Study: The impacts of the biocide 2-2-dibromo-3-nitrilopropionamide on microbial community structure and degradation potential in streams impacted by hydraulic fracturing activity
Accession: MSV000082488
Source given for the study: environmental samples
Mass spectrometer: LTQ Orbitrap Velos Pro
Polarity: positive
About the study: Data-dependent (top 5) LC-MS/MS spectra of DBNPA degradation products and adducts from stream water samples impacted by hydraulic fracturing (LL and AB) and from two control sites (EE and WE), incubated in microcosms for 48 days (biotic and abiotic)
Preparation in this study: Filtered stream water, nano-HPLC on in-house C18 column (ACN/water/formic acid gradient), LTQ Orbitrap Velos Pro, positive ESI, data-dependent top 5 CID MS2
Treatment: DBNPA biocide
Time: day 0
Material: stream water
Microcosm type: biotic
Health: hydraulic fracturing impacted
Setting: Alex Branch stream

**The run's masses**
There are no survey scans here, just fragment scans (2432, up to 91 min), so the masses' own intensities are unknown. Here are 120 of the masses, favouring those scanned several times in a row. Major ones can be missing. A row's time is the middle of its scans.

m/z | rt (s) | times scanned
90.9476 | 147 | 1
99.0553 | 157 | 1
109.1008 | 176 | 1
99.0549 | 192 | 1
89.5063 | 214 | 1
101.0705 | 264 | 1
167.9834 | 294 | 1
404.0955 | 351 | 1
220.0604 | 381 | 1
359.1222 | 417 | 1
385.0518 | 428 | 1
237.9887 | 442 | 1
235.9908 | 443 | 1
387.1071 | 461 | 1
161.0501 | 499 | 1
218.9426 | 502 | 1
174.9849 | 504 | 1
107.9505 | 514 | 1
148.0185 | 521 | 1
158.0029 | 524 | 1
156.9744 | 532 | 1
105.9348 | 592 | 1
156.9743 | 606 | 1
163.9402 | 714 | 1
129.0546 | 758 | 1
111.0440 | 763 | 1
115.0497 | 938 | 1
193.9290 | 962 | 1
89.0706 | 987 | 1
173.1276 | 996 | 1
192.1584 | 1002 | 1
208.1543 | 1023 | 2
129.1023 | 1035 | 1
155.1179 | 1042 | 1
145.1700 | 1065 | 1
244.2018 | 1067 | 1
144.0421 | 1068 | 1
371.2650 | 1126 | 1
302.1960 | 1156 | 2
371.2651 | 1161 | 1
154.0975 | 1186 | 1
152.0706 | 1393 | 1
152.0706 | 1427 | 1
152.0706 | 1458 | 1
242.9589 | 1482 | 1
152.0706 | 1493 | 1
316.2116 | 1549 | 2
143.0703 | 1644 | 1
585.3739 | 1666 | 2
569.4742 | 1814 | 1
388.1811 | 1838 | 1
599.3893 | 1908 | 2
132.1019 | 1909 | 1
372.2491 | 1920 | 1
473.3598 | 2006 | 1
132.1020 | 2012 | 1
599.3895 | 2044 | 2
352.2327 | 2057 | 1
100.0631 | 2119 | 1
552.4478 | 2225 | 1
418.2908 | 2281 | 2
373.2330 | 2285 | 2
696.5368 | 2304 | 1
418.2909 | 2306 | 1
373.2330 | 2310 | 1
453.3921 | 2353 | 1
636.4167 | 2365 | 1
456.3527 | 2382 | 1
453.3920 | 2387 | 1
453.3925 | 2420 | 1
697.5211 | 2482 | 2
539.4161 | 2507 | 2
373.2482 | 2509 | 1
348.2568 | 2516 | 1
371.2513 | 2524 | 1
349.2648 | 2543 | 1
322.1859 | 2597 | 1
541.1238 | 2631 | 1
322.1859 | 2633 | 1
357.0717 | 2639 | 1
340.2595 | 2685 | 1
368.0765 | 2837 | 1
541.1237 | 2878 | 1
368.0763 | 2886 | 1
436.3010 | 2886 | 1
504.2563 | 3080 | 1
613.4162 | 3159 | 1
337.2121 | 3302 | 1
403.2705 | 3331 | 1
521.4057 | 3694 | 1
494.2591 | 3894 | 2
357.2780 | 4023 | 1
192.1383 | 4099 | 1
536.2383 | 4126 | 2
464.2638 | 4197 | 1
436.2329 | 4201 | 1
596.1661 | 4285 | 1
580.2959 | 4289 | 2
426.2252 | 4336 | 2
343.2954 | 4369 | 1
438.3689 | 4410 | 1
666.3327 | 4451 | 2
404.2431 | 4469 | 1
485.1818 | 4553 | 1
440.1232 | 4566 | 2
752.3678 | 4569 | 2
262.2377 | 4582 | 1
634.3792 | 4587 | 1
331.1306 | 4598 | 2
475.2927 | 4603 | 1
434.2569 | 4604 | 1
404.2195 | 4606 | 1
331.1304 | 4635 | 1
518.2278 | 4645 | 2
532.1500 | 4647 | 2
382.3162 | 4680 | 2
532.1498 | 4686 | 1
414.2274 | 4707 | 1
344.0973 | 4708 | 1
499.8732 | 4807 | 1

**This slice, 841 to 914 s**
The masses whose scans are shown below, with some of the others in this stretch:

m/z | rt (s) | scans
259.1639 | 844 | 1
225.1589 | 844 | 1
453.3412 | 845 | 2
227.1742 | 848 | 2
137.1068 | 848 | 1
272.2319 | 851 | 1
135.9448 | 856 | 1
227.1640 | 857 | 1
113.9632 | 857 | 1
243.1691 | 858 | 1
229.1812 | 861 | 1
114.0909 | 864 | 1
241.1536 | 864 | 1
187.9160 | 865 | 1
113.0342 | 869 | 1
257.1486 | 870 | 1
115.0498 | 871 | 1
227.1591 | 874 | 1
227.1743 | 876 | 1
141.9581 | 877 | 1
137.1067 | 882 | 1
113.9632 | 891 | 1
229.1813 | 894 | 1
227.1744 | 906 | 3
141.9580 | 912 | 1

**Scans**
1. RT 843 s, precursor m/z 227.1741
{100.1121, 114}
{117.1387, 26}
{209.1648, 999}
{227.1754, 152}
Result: Ion C12H23N2O2+, likely [M+H]+ of C12H22N2O2; structure open. Confidence 0.80.
Possible structures for C12H22N2O2 [M+H]+ (probability): 1,8-diazacyclotetradecane-2,7-dione, O=C1CCCCC(=O)NCCCCCCN1, p=0.12; none of these, p=0.88
Peak assignments: 100.1121 = C6H14N+ loss of C6H9NO2; 209.1648 = C12H21N2O+ loss of H2O; 227.1754 = precursor

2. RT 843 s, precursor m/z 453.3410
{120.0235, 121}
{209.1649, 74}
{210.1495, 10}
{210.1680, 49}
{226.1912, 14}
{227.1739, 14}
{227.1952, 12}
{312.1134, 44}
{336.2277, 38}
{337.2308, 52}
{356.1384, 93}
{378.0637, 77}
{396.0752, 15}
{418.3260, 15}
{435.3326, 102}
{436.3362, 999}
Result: Best ion formula, uncertain: C24H45N4O4+. This scan alone may not settle the call. Some main peaks are unassigned, so the spectrum may be mixed.

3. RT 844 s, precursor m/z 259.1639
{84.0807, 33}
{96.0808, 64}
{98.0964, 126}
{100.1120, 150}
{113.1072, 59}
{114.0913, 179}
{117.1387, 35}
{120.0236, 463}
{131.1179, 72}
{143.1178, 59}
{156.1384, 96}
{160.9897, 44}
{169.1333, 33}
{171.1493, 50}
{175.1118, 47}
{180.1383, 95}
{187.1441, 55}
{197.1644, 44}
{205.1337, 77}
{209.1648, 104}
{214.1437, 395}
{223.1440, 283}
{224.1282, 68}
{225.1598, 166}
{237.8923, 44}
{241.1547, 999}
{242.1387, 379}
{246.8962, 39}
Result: Ion C12H23N2O4+, likely [M+H]+ of C12H22N2O4; structure open. Confidence 0.91.
Peak assignments: 96.0808 = C6H10N+ loss of C6H13NO4; 98.0964 = C6H12N+ loss of C6H11NO4; 100.1120 = C6H14N+ loss of C6H9NO4; 113.1072 = C6H13N2+ loss of C6H10O4; 114.0913 = C6H12NO+ loss of C6H11NO3; 131.1179 = C6H15N2O+ loss of C6H8O3; 143.1178 = C7H15N2O+ loss of C5H8O3; 156.1384 = C9H18NO+ loss of C3H5NO3; 171.1493 = C9H19N2O+ loss of C3H4O3; 180.1383 = C11H18NO+ loss of CH5NO3; 187.1441 = C9H19N2O2+ loss of C3H4O2; 197.1644 = C11H21N2O+ loss of CH2O3; 205.1337 = C12H17N2O+ loss of 3 H2O; 214.1437 = C11H20NO3+ loss of CH3NO; 223.1440 = C12H19N2O2+ loss of 2 H2O; 224.1282 = C12H18NO3+ loss of H2O + NH3; 241.1547 = C12H21N2O3+ loss of H2O; 242.1387 = C12H20NO4+ loss of NH3

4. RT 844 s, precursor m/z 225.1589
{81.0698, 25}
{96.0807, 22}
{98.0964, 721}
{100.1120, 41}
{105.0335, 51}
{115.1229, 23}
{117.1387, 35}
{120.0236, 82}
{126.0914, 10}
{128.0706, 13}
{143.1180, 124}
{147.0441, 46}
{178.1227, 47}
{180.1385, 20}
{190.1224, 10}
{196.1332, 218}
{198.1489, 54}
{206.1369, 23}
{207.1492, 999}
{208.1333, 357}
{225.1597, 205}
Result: Composition C12H21N2O2+; not identified further. Confidence 0.99.
Peak assignments: 98.0964 = C6H12N+ loss of C6H9NO2; 100.1120 = C6H14N+ loss of C6H7NO2; 105.0335 = C7H5O+; 143.1180 = C7H15N2O+ loss of C5H6O; 178.1227 = C11H16NO+ loss of CH5NO; 196.1332 = C11H18NO2+ loss of CH3N; 198.1489 = C11H20NO2+ loss of HCN; 207.1492 = C12H19N2O+ loss of H2O; 208.1333 = C12H18NO2+ loss of NH3; 225.1597 = precursor

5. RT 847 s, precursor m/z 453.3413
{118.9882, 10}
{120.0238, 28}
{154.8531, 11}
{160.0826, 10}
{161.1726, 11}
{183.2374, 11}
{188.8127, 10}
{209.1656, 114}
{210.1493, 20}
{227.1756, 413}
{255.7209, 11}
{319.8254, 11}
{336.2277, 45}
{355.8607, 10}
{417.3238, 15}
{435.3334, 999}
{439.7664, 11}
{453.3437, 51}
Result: Ion C24H45N4O4+, likely [M+H]+ of C24H44N4O4; structure open. This scan alone may not settle the call. Confidence 0.72.
Possible structures for C24H44N4O4 [M+H]+ (probability): O=C1CCCCC(=O)NCCCCCCNC(=O)CCCCC(=O)NCCCCCCN1, p=0.33; O=C1CCCCCNC(=O)CCCCCNC(=O)CCCCCNC(=O)CCCCCN1, p=0.06; none of these, p=0.61
Peak assignments: 209.1656 = C12H21N2O+; 227.1756 = C12H23N2O2+; 336.2277 = C18H30N3O3+ loss of C6H15NO; 435.3334 = C24H43N4O3+ loss of H2O; 453.3437 = precursor

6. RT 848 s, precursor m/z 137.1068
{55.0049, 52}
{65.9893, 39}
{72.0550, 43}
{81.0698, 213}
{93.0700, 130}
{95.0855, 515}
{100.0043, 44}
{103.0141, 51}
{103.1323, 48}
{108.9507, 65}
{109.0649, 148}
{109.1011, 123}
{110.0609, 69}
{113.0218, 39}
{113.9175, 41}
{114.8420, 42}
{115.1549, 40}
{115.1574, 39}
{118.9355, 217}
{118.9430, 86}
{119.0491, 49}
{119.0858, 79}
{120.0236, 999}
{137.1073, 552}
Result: Best ion formula, uncertain: C8H13N2+.

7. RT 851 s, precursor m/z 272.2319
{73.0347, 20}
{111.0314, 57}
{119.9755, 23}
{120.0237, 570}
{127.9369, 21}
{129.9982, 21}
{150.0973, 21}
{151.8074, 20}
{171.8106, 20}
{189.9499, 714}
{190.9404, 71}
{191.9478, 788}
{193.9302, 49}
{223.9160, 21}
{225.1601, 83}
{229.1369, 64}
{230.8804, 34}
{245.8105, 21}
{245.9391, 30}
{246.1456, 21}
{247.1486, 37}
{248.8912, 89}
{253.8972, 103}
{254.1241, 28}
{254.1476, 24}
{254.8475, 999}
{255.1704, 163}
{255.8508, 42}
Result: Reads as inorganic or metal-containing ion. This scan alone may not settle the call. Confidence 0.71.

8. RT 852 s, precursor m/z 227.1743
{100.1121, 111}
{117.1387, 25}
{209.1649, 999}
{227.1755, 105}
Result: Ion C12H23N2O2+, likely [M+H]+ of C12H22N2O2; structure open. Confidence 0.80.
Possible structures for C12H22N2O2 [M+H]+ (probability): 1,8-diazacyclotetradecane-2,7-dione, O=C1CCCCC(=O)NCCCCCCN1, p=0.23; none of these, p=0.77
Peak assignments: 100.1121 = C6H14N+ loss of C6H9NO2; 209.1649 = C12H21N2O+ loss of H2O; 227.1755 = precursor

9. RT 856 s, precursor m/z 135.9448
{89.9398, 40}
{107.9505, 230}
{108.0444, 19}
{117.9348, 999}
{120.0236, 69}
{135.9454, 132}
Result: Reads as inorganic or metal-containing ion. Confidence 0.80.

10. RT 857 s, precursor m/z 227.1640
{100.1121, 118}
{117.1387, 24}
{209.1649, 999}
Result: Best ion formula, uncertain: C13H23O3+. The call may need more than this one scan. Some main peaks are unassigned, so the spectrum may be mixed.

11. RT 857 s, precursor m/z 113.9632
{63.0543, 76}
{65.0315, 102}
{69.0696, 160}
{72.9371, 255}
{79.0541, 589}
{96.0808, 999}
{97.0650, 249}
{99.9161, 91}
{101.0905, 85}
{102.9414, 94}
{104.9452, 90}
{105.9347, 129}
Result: No confident match or formula.

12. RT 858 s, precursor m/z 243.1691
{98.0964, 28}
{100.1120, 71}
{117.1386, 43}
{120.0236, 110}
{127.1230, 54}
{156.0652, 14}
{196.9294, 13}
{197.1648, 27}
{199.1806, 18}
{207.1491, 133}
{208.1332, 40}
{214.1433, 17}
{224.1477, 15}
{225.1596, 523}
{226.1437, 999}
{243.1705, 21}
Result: Ion C12H23N2O3+, likely [M+H]+ of C12H22N2O3; structure open. Confidence 0.86.
Possible structures for C12H22N2O3 [M+H]+ (probability): NCCCCCCNC(=O)CC=CCC(=O)O (in silico), p=0.14; none of these, p=0.86
Peak assignments: 100.1120 = C6H14N+ loss of C6H9NO3; 117.1386 = C6H17N2+ loss of C6H6O3; 127.1230 = C7H15N2+ loss of C5H8O3; 207.1491 = C12H19N2O+ loss of 2 H2O; 225.1596 = C12H21N2O2+ loss of H2O; 226.1437 = C12H20NO3+ loss of NH3; 243.1705 = precursor

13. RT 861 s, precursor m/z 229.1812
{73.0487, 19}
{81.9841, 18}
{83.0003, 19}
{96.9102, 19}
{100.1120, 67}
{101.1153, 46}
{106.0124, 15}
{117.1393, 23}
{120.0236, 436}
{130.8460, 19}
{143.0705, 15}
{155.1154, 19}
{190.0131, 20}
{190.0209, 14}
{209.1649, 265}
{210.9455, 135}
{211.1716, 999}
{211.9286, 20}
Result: Losses from the precursor: H2O to 211.1716.

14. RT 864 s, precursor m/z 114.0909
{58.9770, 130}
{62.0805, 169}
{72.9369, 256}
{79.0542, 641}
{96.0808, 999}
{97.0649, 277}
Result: Composition C6H12NO+; not identified further. Confidence 1.00.
Peak assignments: 79.0542 = C6H7+ loss of H2O + NH3; 96.0808 = C6H10N+ loss of H2O; 97.0649 = C6H9O+ loss of NH3

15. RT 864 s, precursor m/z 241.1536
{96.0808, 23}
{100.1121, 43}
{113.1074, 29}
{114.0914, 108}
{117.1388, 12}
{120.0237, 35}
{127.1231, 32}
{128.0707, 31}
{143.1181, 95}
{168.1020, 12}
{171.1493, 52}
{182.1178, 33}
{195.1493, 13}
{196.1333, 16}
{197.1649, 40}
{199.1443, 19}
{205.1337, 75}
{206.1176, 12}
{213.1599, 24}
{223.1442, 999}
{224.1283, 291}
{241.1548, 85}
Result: Ion C12H21N2O3+, likely [M+H]+ of C12H20N2O3; structure open. Confidence 0.85.
Peak assignments: 100.1121 = C6H14N+ loss of C6H7NO3; 114.0914 = C6H12NO+ loss of C6H9NO2; 143.1181 = C7H15N2O+ loss of C5H6O2; 171.1493 = C9H19N2O+ loss of C3H2O2; 197.1649 = C11H21N2O+ loss of CO2; 205.1337 = C12H17N2O+ loss of 2 H2O; 223.1442 = C12H19N2O2+ loss of H2O; 224.1283 = C12H18NO3+ loss of NH3; 241.1548 = precursor

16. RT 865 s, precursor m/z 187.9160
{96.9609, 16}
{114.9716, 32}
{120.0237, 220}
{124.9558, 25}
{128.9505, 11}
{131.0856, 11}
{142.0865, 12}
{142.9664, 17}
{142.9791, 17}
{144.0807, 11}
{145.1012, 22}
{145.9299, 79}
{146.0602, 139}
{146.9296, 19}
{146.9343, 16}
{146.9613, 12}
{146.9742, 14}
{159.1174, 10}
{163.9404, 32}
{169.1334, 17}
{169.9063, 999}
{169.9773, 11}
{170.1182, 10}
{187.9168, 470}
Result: Reads as inorganic or metal-containing ion. Confidence 0.80.

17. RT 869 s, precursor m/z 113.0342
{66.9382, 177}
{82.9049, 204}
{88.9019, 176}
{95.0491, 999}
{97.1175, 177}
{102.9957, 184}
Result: Ion C4H5N2O2+, likely [M+H]+ of C4H4N2O2; structure open. Some main peaks are unassigned, so the spectrum may be mixed.

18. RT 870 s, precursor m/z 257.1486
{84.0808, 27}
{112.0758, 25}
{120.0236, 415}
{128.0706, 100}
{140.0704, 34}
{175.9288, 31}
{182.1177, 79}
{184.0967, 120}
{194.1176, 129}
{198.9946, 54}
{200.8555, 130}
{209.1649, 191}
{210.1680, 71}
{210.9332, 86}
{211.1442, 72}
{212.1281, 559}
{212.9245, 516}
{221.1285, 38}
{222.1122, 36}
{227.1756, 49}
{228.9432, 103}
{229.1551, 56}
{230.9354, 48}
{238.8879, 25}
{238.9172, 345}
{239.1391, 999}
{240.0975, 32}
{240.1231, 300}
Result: Best ion formula, uncertain: C12H21N2O4+. Confidence 0.84.
Peak assignments: 128.0706 = C6H10NO2+ loss of C6H11NO2; 182.1177 = C10H16NO2+ loss of C2H5NO2; 184.0967 = C9H14NO3+ loss of C3H7NO; 194.1176 = C11H16NO2+ loss of CH5NO2; 211.1442 = C11H19N2O2+ loss of CH2O2; 212.1281 = C11H18NO3+ loss of CH3NO; 229.1551 = C11H21N2O3+ loss of CO; 239.1391 = C12H19N2O3+ loss of H2O; 240.1231 = C12H18NO4+ loss of NH3

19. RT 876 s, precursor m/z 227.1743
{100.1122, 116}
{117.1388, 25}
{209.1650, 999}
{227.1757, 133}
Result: Ion C12H23N2O2+, likely [M+H]+ of C12H22N2O2; structure open. Confidence 0.80.
Possible structures for C12H22N2O2 [M+H]+ (probability): 1,8-diazacyclotetradecane-2,7-dione, O=C1CCCCC(=O)NCCCCCCN1, p=0.23; none of these, p=0.77
Peak assignments: 100.1122 = C6H14N+ loss of C6H9NO2; 209.1650 = C12H21N2O+ loss of H2O; 227.1757 = precursor

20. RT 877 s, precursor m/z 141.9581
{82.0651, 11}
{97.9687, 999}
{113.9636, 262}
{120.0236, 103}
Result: Reads as inorganic or metal-containing ion. Confidence 0.80.

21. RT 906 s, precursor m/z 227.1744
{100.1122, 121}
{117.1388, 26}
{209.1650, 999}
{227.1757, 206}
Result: Ion C12H23N2O2+, likely [M+H]+ of C12H22N2O2; structure open. Confidence 0.80.
Possible structures for C12H22N2O2 [M+H]+ (probability): 1,8-diazacyclotetradecane-2,7-dione, O=C1CCCCC(=O)NCCCCCCN1, p=0.23; none of these, p=0.77
Peak assignments: 100.1122 = C6H14N+ loss of C6H9NO2; 209.1650 = C12H21N2O+ loss of H2O; 227.1757 = precursor

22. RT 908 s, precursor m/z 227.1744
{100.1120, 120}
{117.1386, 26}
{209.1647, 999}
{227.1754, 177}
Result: Ion C12H23N2O2+, likely [M+H]+ of C12H22N2O2; structure open. Confidence 0.80.
Possible structures for C12H22N2O2 [M+H]+ (probability): 1,8-diazacyclotetradecane-2,7-dione, O=C1CCCCC(=O)NCCCCCCN1, p=0.23; none of these, p=0.77
Peak assignments: 100.1120 = C6H14N+ loss of C6H9NO2; 209.1647 = C12H21N2O+ loss of H2O; 227.1754 = precursor

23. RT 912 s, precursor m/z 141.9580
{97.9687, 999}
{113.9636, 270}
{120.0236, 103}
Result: Reads as inorganic or metal-containing ion. Confidence 0.80.

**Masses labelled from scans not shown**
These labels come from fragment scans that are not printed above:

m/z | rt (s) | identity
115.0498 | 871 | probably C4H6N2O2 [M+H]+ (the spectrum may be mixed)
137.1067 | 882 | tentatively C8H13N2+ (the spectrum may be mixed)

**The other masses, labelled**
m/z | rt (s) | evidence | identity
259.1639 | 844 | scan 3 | probably C12H22N2O4 [M+H]+
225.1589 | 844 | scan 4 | C12H21N2O2+
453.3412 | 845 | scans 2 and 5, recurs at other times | probably C24H44N4O4 [M+H]+ (perhaps background, or a peak's tail)
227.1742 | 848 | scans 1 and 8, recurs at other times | probably C12H22N2O2 [M+H]+ (perhaps background, or a peak's tail)
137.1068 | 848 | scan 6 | tentatively C8H13N2+
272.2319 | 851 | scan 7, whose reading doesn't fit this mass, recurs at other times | no label (perhaps background, or a peak's tail)
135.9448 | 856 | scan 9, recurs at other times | probably an inorganic or metal-containing ion (perhaps background, or a peak's tail)
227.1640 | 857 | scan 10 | tentatively C13H23O3+ (the spectrum may be mixed)
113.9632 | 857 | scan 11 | no label
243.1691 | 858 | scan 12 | probably C12H22N2O3 [M+H]+
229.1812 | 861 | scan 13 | no label
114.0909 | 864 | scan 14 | C6H12NO+
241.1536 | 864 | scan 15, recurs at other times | probably C12H20N2O3 [M+H]+ (perhaps background, or a peak's tail)
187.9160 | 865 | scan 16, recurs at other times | probably an inorganic or metal-containing ion (perhaps background, or a peak's tail)
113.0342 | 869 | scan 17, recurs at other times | probably C4H4N2O2 [M+H]+ (the spectrum may be mixed) (perhaps background, or a peak's tail)
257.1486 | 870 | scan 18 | tentatively C12H21N2O4+
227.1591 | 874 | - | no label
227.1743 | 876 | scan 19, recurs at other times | probably C12H22N2O2 [M+H]+ (perhaps background, or a peak's tail)
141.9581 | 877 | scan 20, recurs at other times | probably an inorganic or metal-containing ion (perhaps background, or a peak's tail)
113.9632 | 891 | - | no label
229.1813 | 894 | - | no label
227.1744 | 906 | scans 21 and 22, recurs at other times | probably C12H22N2O2 [M+H]+ (perhaps background, or a peak's tail)
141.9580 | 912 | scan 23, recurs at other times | probably an inorganic or metal-containing ion (perhaps background, or a peak's tail)